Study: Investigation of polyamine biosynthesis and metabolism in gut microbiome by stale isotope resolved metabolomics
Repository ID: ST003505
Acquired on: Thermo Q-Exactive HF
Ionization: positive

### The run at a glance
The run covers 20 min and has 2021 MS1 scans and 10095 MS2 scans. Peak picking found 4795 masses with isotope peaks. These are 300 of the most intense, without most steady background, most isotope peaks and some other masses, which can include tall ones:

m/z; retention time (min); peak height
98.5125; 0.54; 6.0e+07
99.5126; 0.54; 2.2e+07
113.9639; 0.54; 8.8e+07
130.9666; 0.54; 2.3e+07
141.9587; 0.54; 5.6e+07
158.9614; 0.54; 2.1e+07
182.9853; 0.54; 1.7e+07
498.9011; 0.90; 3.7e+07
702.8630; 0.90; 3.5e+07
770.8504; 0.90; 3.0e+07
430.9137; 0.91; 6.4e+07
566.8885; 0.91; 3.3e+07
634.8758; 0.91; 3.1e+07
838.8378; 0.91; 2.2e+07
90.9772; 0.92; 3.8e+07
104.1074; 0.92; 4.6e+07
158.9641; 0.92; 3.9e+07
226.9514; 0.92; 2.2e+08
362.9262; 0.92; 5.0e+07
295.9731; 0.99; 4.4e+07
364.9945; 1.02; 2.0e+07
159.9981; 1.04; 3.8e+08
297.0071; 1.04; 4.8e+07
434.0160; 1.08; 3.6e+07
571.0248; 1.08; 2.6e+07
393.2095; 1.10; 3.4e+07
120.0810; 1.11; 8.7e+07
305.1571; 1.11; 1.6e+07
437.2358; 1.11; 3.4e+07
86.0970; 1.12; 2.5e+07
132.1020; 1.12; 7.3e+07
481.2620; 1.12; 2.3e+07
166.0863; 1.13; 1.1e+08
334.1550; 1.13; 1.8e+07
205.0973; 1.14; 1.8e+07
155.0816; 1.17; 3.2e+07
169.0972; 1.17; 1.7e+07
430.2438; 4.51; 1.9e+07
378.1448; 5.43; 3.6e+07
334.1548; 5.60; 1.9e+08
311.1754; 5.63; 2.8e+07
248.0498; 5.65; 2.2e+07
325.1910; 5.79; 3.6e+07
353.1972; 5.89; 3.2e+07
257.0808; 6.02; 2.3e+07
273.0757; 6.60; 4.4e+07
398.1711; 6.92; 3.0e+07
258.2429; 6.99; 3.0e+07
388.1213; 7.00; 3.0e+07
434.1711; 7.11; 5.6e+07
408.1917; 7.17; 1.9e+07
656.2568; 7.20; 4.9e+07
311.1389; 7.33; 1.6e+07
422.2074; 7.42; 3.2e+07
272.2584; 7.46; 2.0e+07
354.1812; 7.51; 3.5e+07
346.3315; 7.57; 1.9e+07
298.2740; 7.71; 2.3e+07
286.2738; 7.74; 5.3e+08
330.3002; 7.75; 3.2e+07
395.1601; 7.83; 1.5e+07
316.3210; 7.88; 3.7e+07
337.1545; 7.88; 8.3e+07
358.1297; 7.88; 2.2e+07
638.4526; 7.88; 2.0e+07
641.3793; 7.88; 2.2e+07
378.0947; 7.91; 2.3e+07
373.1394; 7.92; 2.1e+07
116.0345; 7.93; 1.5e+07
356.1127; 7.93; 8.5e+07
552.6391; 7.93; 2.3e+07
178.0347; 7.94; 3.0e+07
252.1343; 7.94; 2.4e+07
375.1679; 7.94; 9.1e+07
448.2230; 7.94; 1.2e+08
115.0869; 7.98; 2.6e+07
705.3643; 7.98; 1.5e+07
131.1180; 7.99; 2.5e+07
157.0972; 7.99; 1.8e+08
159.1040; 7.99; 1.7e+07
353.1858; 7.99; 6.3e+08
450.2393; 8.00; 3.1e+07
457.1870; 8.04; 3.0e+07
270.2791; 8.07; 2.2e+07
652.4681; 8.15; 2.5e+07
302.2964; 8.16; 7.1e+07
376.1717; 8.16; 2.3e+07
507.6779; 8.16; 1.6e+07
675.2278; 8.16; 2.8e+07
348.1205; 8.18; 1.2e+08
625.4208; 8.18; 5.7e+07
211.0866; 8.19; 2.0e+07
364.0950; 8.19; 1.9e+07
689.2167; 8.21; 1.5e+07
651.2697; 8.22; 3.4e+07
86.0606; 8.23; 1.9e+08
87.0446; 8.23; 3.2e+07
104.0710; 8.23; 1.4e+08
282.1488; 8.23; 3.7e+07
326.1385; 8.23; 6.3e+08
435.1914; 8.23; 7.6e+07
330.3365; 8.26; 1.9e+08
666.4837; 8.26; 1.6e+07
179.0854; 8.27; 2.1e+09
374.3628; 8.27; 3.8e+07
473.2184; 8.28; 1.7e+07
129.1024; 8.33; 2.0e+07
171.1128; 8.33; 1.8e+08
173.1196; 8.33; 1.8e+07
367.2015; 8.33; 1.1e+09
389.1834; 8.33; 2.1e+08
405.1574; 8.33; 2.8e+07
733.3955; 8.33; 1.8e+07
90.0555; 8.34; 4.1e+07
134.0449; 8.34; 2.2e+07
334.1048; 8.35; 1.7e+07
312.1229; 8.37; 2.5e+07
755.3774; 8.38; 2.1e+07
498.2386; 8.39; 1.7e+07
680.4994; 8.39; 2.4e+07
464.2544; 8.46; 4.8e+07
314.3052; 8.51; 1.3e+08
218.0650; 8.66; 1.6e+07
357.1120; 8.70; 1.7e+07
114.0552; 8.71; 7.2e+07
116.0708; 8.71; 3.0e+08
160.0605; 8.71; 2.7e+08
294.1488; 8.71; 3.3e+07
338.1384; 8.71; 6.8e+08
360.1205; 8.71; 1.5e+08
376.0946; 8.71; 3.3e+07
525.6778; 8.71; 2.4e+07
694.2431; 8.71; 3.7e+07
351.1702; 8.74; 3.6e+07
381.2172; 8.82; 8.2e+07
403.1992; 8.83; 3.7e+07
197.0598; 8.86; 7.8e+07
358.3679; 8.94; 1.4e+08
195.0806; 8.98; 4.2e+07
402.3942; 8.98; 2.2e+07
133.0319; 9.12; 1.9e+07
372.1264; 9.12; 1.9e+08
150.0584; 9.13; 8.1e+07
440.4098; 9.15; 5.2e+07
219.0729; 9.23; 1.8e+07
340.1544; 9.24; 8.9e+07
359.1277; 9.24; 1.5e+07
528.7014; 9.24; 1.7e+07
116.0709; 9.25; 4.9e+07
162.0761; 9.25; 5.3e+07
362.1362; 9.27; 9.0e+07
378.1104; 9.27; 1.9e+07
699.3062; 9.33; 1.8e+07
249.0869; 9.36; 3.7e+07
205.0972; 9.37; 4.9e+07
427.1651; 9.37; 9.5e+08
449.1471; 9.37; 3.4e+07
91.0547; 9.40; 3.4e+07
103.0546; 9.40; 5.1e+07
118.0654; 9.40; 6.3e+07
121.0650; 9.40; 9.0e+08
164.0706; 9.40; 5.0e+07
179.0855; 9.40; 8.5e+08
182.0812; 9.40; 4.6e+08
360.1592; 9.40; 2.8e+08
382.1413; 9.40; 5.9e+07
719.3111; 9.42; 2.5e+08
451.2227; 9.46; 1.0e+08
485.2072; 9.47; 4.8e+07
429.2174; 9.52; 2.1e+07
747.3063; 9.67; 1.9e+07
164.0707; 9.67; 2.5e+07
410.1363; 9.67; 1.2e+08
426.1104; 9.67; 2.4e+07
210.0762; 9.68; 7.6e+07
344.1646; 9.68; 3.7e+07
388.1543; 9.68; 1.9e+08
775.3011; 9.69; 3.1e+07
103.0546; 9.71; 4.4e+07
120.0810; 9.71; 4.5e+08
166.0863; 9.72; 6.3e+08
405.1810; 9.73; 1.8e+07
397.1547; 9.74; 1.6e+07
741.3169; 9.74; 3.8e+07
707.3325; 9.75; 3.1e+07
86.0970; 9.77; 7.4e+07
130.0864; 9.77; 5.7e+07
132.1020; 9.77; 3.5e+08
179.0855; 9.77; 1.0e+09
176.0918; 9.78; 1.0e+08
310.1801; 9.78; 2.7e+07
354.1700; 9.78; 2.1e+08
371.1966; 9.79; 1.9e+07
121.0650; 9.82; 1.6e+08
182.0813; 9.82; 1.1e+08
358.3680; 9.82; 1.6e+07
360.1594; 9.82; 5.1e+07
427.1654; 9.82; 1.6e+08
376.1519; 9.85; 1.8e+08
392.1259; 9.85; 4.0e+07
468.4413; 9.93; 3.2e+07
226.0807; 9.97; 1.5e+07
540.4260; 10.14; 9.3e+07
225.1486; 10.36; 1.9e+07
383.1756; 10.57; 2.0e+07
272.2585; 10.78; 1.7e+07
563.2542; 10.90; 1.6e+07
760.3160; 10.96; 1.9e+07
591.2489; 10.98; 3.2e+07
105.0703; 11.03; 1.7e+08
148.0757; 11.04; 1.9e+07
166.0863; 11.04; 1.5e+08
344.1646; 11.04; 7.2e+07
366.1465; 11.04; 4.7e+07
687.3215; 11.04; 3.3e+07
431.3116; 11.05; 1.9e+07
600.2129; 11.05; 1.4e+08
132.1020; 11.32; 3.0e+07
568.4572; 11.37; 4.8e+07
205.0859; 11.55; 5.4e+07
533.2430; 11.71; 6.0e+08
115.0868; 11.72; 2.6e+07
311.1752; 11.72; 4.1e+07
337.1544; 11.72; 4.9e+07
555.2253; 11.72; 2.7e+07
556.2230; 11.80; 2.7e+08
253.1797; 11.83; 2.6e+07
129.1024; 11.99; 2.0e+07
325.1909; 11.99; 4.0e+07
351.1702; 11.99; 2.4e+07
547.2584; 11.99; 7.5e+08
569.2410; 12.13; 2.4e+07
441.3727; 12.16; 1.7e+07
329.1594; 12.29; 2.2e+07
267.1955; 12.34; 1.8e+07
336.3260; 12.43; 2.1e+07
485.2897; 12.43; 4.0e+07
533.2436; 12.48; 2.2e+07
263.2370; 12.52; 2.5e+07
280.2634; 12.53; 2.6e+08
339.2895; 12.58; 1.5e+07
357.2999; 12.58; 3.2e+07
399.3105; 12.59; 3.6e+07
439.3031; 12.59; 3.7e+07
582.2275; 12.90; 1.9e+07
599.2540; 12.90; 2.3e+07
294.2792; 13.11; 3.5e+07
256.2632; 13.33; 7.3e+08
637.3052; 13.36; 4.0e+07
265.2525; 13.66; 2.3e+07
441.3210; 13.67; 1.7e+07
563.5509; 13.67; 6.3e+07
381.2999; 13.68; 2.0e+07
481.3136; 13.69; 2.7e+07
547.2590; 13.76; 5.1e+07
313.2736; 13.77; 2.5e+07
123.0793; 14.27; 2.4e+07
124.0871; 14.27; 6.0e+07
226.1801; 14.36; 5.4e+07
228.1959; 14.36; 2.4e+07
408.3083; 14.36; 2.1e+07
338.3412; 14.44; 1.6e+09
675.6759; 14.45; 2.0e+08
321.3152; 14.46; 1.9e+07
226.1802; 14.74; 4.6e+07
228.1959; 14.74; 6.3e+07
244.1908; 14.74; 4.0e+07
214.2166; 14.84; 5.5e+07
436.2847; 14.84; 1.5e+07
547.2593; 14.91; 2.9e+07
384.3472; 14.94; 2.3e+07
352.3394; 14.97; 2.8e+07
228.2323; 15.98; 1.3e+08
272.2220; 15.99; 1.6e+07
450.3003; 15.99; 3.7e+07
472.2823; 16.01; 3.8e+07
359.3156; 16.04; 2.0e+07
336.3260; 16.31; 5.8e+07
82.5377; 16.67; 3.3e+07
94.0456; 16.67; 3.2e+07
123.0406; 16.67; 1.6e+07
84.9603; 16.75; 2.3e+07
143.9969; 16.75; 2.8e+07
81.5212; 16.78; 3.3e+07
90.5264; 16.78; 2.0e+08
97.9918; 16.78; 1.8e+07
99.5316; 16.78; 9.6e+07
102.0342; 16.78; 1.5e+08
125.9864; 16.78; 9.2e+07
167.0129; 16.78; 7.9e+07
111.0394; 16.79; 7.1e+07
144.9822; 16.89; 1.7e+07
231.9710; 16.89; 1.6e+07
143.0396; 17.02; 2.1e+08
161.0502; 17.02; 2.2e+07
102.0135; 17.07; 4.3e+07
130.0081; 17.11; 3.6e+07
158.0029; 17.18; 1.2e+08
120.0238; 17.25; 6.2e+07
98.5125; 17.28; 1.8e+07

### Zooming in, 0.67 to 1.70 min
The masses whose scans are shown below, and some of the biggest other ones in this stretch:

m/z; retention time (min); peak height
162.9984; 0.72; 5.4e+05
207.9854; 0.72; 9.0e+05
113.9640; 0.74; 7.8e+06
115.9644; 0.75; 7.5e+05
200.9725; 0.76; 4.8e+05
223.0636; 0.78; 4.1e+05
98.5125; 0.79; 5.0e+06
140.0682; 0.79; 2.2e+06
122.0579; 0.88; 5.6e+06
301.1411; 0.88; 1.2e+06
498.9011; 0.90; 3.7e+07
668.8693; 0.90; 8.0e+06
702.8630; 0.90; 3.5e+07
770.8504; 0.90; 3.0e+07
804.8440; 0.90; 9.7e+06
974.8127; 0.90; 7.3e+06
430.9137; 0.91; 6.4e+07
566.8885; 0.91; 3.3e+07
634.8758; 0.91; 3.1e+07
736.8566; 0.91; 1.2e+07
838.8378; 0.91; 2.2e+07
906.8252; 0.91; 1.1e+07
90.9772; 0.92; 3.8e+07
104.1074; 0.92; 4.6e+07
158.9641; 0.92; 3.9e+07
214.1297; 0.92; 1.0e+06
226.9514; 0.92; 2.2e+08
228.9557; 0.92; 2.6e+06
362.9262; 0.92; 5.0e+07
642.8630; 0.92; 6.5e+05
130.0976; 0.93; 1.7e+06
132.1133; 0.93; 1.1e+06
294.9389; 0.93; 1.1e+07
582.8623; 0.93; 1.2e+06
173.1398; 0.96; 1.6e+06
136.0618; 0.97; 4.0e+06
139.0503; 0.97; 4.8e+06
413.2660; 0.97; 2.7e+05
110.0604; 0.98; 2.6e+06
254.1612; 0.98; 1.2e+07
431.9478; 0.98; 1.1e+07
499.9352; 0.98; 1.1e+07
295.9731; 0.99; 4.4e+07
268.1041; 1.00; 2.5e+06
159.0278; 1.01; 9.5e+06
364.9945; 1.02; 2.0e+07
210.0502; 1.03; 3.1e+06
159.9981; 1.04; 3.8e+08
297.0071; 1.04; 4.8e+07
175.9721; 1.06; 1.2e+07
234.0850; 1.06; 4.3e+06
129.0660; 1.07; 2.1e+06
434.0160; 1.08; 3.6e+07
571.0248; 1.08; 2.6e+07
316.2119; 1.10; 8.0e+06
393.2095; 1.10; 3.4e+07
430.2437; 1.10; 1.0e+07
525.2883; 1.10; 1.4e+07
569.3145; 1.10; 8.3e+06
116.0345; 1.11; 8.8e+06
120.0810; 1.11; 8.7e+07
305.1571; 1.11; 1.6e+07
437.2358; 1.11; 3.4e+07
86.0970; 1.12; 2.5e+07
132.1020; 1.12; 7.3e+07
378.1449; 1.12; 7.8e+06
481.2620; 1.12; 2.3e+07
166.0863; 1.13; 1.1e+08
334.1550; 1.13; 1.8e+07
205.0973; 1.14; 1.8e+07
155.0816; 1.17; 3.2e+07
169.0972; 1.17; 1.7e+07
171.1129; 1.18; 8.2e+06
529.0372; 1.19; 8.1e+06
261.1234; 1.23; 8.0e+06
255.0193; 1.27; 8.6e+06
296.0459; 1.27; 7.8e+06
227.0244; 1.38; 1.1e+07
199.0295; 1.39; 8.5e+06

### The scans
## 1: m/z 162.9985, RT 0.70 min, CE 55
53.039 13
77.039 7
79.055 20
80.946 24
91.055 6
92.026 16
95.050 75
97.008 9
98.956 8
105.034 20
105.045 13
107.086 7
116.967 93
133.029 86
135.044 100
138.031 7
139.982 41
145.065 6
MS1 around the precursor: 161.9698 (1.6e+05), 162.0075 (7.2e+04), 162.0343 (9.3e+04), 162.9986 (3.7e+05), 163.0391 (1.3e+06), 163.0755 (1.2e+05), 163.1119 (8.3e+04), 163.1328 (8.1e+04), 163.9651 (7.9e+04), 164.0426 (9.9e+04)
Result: Unknown. The spectrum may be mixed.

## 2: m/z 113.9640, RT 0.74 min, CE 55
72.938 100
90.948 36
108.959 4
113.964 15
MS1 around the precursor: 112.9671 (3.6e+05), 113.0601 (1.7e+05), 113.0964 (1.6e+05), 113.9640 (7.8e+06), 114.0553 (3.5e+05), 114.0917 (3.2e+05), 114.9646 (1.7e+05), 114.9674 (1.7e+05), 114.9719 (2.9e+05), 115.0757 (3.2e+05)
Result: Likely iron adduct ion: FeC2H4NO+. (p = 0.97)

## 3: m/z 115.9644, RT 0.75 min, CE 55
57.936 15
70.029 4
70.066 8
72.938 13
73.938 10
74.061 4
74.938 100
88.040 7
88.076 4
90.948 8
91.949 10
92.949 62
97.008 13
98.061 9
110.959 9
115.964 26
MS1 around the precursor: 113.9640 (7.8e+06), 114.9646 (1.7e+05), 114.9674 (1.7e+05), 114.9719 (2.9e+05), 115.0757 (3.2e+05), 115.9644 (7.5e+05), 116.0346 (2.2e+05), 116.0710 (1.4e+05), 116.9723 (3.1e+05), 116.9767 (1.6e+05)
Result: Unknown.

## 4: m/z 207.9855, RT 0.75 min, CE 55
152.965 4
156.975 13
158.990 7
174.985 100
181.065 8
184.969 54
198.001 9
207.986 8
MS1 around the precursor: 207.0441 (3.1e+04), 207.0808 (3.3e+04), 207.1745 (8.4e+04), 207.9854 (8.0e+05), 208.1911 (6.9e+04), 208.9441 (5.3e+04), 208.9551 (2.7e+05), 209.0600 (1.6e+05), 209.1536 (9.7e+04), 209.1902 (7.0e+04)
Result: Reads as inorganic or metal-containing ion. (p = 0.80)

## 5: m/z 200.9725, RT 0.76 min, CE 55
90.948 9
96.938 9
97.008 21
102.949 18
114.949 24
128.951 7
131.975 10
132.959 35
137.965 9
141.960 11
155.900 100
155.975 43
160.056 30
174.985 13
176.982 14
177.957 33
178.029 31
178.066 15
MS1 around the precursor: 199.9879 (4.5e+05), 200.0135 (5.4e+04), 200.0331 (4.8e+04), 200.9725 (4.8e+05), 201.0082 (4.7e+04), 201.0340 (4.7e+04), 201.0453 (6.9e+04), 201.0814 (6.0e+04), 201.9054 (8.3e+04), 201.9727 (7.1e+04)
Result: Reads as inorganic or metal-containing ion. (p = 0.80)

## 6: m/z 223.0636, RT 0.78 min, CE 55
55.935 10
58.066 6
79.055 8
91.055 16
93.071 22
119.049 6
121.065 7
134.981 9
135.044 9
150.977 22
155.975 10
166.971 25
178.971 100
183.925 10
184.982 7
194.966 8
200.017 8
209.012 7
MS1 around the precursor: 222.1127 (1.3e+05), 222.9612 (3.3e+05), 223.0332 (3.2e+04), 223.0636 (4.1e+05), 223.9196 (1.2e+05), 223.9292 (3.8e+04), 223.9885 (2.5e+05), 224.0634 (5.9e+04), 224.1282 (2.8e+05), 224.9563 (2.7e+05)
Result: By mass alone: 121.065 C8H9O+, 119.049 C8H7O+, 93.071 C7H9+, 91.055 C7H7+, 79.055 C6H7+.

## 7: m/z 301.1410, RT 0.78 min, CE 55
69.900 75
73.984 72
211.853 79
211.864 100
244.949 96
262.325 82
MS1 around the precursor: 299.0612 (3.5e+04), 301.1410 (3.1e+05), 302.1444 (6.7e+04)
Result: Composition C16H22NaO4+; not identified further. This ion alone may not settle the call. Some main peaks are unassigned, so the spectrum may be mixed.

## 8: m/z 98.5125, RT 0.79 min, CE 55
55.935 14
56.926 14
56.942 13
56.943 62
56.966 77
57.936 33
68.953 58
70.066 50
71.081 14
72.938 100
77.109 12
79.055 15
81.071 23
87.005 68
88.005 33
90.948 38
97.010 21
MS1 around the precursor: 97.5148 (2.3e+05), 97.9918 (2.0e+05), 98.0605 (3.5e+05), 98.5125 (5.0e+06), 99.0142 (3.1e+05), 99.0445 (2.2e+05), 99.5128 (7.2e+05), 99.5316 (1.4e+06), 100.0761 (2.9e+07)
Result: Not annotated.

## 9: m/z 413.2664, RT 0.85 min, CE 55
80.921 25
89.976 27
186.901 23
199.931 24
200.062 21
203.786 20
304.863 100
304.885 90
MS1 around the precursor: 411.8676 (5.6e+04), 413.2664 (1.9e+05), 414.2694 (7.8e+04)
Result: Ion formula probably C24H38NaO4+. This ion alone may not settle the call. Some main peaks are unassigned, so the spectrum may be mixed.

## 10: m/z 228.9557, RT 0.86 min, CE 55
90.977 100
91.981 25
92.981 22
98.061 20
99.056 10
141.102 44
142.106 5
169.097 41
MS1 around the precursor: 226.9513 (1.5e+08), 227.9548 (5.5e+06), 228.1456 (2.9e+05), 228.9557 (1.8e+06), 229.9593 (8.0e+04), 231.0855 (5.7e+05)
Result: No confident match or formula.

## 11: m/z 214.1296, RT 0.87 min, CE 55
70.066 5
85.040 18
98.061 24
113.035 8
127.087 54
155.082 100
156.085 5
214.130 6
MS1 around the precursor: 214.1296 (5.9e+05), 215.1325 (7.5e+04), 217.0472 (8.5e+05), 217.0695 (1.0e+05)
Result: Likely formula C8H15N5O2 ([M+H]+, ion C8H16N5O2+). (p = 1.00). Likely class: Carboxylic acids and derivatives.
Structure candidates for C8H15N5O2 [M+H]+, most likely first:
  0.46 2-[3-[(2S)-3,6-dioxopiperazin-2-yl]propyl]guanidine, NC(N)=NCCCC1NC(=O)CNC1=O
  0.54 none of these
Peak assignments:
  70.066 C4H8N+
  85.040 C3H5N2O+
  98.061 C5H8NO+
  113.035 C4H5N2O2+
  127.087 C6H11N2O+
  155.082 C7H11N2O2+
  214.130 C8H16N5O2+ precursor

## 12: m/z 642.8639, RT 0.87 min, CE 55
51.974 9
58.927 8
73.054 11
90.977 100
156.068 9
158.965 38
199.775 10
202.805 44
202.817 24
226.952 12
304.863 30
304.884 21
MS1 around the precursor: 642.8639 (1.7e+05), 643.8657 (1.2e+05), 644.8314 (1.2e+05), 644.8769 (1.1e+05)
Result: Reads as inorganic or metal-containing ion. (p = 0.65)

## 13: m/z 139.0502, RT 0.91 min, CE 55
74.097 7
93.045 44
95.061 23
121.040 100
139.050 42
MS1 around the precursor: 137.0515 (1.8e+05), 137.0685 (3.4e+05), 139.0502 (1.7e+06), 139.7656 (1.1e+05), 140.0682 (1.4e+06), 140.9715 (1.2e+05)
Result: Level 2: Urocanic acid | C6H6N2O2 | [M+H]+ | O=C(O)C=Cc1c[nH]cn1 Regioisomers cannot be ruled out by MS2. Compound class: Azoles.
Peak assignments:
  93.045 C5H5N2+
  95.061 C5H7N2+
  121.040 C6H5N2O+
  139.050 C6H7N2O2+ precursor

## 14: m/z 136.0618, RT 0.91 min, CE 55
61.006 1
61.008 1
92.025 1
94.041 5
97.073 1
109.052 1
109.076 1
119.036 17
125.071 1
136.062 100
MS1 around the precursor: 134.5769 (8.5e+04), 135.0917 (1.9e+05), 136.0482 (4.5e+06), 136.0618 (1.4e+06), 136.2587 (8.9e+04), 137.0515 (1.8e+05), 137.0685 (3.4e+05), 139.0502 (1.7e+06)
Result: Composition C5H6N5+; not identified further. (p = 1.00). Likely class: Imidazopyrimidines.
Peak assignments:
  92.025 C4H2N3+
  94.041 C4H4N3+
  109.052 C4H5N4+
  119.036 C5H3N4+
  136.062 C5H6N5+ precursor

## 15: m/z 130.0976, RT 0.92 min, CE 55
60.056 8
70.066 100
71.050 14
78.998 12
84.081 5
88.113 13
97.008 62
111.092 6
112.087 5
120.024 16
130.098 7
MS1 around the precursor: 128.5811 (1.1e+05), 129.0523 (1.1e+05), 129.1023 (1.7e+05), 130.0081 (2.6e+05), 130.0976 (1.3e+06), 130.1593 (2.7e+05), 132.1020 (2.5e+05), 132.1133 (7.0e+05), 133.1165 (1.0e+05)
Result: Composition C5H12N3O+; not identified further. (p = 0.94).
Structure candidates, most likely first:
  0.16 4-guanidinobutanal, N=C(N)NCCCC=O as [M+H]+
  0.03 1-(diaminomethylidene)pyrrolidin-1-ium-2-ol, NC(N)=[N+]1CCCC1O as [M+H]+
  0.81 none of these
Peak assignments:
  70.066 C4H8N+
  71.050 C4H7O+
  112.087 C5H10N3+
  130.098 C5H12N3O+ precursor

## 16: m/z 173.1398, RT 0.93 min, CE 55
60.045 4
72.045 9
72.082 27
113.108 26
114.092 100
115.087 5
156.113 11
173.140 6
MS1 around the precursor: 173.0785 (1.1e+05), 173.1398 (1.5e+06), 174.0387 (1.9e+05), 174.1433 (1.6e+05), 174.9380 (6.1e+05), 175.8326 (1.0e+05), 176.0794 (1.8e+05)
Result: Likely Acetylagmatine, CC(=O)NCCCCNC(=N)N (C7H16N4O, [M+H]+). (p = 0.80). Likely class: Carboxylic acids and derivatives.
Structure candidates for C7H16N4O [M+H]+, most likely first:
  0.80 Acetylagmatine, CC(=O)NCCCCNC(=N)N
  0.20 none of these
Peak assignments:
  60.045 C2H6NO+
  72.045 C3H6NO+
  72.082 C4H10N+
  113.108 C6H13N2+
  114.092 C6H12NO+ (piece *CCCCNC(C)=O)
  115.087 C5H11N2O+
  156.113 C7H14N3O+
  173.140 C7H17N4O+ precursor

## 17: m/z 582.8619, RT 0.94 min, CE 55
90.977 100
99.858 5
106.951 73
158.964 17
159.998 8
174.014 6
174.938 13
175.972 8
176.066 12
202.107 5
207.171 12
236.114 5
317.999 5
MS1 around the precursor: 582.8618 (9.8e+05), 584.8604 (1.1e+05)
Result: Reads as inorganic or metal-containing ion. (p = 0.80)

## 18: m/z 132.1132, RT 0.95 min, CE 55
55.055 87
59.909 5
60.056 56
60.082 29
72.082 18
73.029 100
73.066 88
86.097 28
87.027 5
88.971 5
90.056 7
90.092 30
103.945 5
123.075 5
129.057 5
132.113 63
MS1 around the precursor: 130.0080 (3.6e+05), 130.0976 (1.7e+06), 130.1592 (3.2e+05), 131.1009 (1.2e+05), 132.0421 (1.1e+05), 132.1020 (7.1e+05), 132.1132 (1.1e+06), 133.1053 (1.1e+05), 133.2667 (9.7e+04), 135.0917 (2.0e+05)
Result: Composition C5H14N3O+; not identified further. (p = 1.00).
Peak assignments:
  55.055 C4H7+
  60.082 C3H10N+
  72.082 C4H10N+
  73.066 C4H9O+
  90.092 C4H12NO+
  132.113 C5H14N3O+ precursor

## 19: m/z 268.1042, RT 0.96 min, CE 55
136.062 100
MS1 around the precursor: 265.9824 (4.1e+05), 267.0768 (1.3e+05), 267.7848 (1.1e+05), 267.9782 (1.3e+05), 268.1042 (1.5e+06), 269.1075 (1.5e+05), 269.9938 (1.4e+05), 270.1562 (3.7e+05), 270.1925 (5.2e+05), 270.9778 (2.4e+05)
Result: Composition C10H14N5O4+; not identified further. (p = 0.91).
Structure candidates for C10H13N5O4 [M+H]+, most likely first:
  0.14 2-(hydroxymethyl)-5-(2-imino-1H-purin-9-yl)oxolane-3,4-diol, N=c1nc2c(c[nH]1)ncn2C1OC(CO)C(O)C1O
  0.08 Adenosine, Nc1ncnc2c1ncn2C1OC(CO)C(O)C1O
  0.05 2-(6-aminopurin-9-yl)oxane-3,4,5-triol, Nc1ncnc2c1ncn2C1OCC(O)C(O)C1O
  0.73 none of these
Peak assignments:
  136.062 C5H6N5+

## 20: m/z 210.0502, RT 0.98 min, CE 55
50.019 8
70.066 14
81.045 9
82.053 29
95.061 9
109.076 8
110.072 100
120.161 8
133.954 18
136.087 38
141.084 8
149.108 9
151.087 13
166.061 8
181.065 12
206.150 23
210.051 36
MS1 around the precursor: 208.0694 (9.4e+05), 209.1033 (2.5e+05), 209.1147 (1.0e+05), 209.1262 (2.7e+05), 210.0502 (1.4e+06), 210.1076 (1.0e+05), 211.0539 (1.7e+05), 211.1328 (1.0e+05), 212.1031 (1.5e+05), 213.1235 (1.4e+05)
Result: By mass alone: 166.061 C7H8N3O2+, 110.072 C5H8N3+, 81.045 C4H5N2+.

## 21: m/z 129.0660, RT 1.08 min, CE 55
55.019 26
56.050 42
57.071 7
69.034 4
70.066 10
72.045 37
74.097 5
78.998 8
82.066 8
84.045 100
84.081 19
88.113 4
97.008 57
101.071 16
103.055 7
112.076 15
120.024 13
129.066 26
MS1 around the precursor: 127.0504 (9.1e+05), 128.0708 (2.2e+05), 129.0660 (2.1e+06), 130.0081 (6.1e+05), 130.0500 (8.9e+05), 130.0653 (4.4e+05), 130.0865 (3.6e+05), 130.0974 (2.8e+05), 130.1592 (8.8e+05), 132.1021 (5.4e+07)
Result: Composition C5H9N2O2+; not identified further. (p = 1.00).
Peak assignments:
  55.019 C3H3O+
  56.050 C3H6N+
  57.071 C4H9+
  69.034 C4H5O+
  70.066 C4H8N+
  72.045 C3H6NO+
  84.045 C4H6NO+
  101.071 C4H9N2O+
  129.066 C5H9N2O2+ precursor

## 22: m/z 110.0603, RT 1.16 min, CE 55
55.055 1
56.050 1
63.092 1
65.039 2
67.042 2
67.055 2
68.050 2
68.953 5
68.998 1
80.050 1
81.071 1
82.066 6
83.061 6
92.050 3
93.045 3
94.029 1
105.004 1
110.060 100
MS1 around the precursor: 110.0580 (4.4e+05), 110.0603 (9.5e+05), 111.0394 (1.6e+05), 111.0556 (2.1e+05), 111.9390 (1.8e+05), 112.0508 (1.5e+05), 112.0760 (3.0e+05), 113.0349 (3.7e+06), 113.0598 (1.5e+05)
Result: Likely formula C6H7NO ([M+H]+, ion C6H8NO+). (p = 0.79).
Peak assignments:
  55.055 C4H7+
  56.050 C3H6N+
  65.039 C5H5+
  67.055 C5H7+
  68.050 C4H6N+
  80.050 C5H6N+
  82.066 C5H8N+
  92.050 C6H6N+
  94.029 C5H4NO+
  110.060 C6H8NO+ precursor

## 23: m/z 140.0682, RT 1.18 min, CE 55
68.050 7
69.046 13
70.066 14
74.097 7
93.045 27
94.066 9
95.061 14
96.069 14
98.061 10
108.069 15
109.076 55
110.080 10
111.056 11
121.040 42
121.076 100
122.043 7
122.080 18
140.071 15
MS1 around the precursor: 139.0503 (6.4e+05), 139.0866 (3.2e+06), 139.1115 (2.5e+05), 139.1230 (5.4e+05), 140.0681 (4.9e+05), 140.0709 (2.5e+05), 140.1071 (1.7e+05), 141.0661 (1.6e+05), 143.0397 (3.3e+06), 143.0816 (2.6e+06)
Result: Ion formula probably C7H10NO2+. Some main peaks are unassigned, so the spectrum may be mixed.

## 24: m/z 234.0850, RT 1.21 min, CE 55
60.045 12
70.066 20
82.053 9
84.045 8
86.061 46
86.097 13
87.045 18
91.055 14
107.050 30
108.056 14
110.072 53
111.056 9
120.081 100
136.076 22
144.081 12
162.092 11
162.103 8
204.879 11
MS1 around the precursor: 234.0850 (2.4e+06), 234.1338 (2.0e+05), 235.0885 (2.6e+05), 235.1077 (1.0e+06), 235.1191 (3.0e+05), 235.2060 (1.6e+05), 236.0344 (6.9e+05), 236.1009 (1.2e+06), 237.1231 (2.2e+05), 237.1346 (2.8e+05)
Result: Likely formula C9H13N3O3 ([M+Na]+, ion C9H13N3NaO3+). This ion alone may not settle the call. (p = 0.79).
Peak assignments:
  60.045 C2H6NO+
  70.066 C4H8N+
  84.045 C4H6NO+
  86.061 C4H8NO+
  86.097 C5H12N+
  87.045 C4H7O2+
  91.055 C7H7+
  107.050 C7H7O+
  108.056 C5H6N3+
  110.072 C5H8N3+
  111.056 C5H7N2O+
  120.081 C8H10N+
  136.076 C8H10NO+

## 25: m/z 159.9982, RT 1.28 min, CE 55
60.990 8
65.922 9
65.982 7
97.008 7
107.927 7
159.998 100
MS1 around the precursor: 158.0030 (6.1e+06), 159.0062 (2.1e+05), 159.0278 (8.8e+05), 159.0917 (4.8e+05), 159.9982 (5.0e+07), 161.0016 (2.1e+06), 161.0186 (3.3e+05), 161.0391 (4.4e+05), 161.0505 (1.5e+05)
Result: Reads as inorganic or metal-containing ion. (p = 0.65)

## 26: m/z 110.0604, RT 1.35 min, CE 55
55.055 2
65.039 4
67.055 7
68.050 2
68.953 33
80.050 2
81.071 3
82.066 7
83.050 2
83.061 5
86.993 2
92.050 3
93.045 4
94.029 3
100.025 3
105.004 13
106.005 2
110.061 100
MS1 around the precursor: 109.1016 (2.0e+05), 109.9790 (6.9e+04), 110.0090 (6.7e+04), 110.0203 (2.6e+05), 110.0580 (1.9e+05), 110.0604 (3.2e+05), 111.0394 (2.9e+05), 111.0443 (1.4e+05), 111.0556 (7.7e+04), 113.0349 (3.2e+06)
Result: Composition C6H8NO+; not identified further. This scan alone may not settle the call. The spectrum may be mixed.

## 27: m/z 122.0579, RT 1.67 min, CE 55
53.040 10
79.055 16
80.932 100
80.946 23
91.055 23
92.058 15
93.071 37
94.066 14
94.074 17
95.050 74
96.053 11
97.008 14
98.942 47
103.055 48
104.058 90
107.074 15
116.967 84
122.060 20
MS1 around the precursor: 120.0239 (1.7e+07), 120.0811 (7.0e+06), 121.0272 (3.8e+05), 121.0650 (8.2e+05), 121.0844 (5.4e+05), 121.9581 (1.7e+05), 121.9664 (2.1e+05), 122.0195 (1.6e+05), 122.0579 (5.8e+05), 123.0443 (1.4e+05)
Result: Likely formula C7H7NO ([M+H]+, ion C7H8NO+). Some main peaks are unassigned, so the spectrum may be mixed. The spectrum may be mixed.

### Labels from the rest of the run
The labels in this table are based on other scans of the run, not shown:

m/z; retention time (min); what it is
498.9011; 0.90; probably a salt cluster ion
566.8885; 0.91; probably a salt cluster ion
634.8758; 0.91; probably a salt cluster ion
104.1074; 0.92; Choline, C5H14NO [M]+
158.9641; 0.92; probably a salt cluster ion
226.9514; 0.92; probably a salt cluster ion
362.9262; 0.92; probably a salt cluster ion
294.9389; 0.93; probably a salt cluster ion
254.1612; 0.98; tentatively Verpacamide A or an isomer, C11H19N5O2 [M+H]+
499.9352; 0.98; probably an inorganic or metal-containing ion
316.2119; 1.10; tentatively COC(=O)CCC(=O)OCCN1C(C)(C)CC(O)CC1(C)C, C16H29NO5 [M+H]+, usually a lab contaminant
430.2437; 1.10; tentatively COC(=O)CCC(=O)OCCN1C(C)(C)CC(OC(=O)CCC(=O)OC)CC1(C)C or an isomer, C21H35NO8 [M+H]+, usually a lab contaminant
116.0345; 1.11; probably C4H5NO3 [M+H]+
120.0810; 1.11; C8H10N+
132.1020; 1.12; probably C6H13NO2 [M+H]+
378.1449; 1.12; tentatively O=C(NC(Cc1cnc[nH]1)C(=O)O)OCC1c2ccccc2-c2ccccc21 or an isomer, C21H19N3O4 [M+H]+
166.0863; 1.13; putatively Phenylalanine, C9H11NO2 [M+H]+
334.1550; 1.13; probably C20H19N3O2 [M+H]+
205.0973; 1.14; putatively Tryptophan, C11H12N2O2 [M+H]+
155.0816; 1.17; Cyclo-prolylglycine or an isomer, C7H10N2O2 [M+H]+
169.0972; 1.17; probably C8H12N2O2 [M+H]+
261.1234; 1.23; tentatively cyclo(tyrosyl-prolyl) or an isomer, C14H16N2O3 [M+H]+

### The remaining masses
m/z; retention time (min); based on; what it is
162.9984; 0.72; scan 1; not assigned
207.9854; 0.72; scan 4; probably an inorganic or metal-containing ion
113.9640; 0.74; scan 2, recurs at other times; probably an iron adduct ion (perhaps background, or a peak's tail)
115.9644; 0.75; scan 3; not assigned
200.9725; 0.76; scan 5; probably an inorganic or metal-containing ion
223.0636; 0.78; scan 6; not assigned
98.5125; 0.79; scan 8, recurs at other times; not assigned (perhaps background, or a peak's tail)
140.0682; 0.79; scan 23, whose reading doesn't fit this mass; not assigned
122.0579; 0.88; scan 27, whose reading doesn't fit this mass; not assigned
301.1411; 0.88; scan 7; probably C16H22NaO4+ (the spectrum may be mixed)
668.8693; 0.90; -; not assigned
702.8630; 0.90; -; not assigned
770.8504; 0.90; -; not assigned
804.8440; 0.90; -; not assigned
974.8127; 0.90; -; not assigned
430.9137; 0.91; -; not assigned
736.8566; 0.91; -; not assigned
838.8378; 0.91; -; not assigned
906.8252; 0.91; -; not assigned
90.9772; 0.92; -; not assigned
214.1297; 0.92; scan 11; probably C8H15N5O2 [M+H]+
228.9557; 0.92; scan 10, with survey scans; probably an isotope peak of 226.9514
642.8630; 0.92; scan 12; probably an inorganic or metal-containing ion
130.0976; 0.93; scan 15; C5H12N3O+
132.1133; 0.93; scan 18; C5H14N3O+
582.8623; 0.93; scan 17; probably an inorganic or metal-containing ion
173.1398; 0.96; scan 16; likely Acetylagmatine, C7H16N4O [M+H]+
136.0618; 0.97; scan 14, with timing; C5H6N5+, probably an in-source fragment of the molecule that gives 268.1041 (C10H14N5O4+)
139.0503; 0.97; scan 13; putatively Urocanic acid, C6H6N2O2 [M+H]+
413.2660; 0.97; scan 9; tentatively C24H38NaO4+ (the spectrum may be mixed)
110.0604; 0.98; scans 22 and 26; probably C6H7NO [M+H]+
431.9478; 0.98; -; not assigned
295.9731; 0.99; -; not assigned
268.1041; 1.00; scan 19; C10H14N5O4+
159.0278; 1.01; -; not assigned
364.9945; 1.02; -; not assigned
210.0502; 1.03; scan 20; not assigned
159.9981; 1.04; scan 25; probably an inorganic or metal-containing ion
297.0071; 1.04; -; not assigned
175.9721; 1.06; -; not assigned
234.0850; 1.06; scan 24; probably C9H13N3O3 [M+Na]+
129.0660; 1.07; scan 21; C5H9N2O2+
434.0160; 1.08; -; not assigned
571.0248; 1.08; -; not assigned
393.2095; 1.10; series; likely a PEG-type polymer or detergent, one of a series 44.026 Da apart in neutral mass
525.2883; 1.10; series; likely a PEG-type polymer or detergent, one of a series 44.026 Da apart in neutral mass
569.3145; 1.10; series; likely a PEG-type polymer or detergent, one of a series 44.026 Da apart in neutral mass
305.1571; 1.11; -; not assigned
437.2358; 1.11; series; likely a PEG-type polymer or detergent, one of a series 44.026 Da apart in neutral mass
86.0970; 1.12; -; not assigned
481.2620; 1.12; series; likely a PEG-type polymer or detergent, one of a series 44.026 Da apart in neutral mass
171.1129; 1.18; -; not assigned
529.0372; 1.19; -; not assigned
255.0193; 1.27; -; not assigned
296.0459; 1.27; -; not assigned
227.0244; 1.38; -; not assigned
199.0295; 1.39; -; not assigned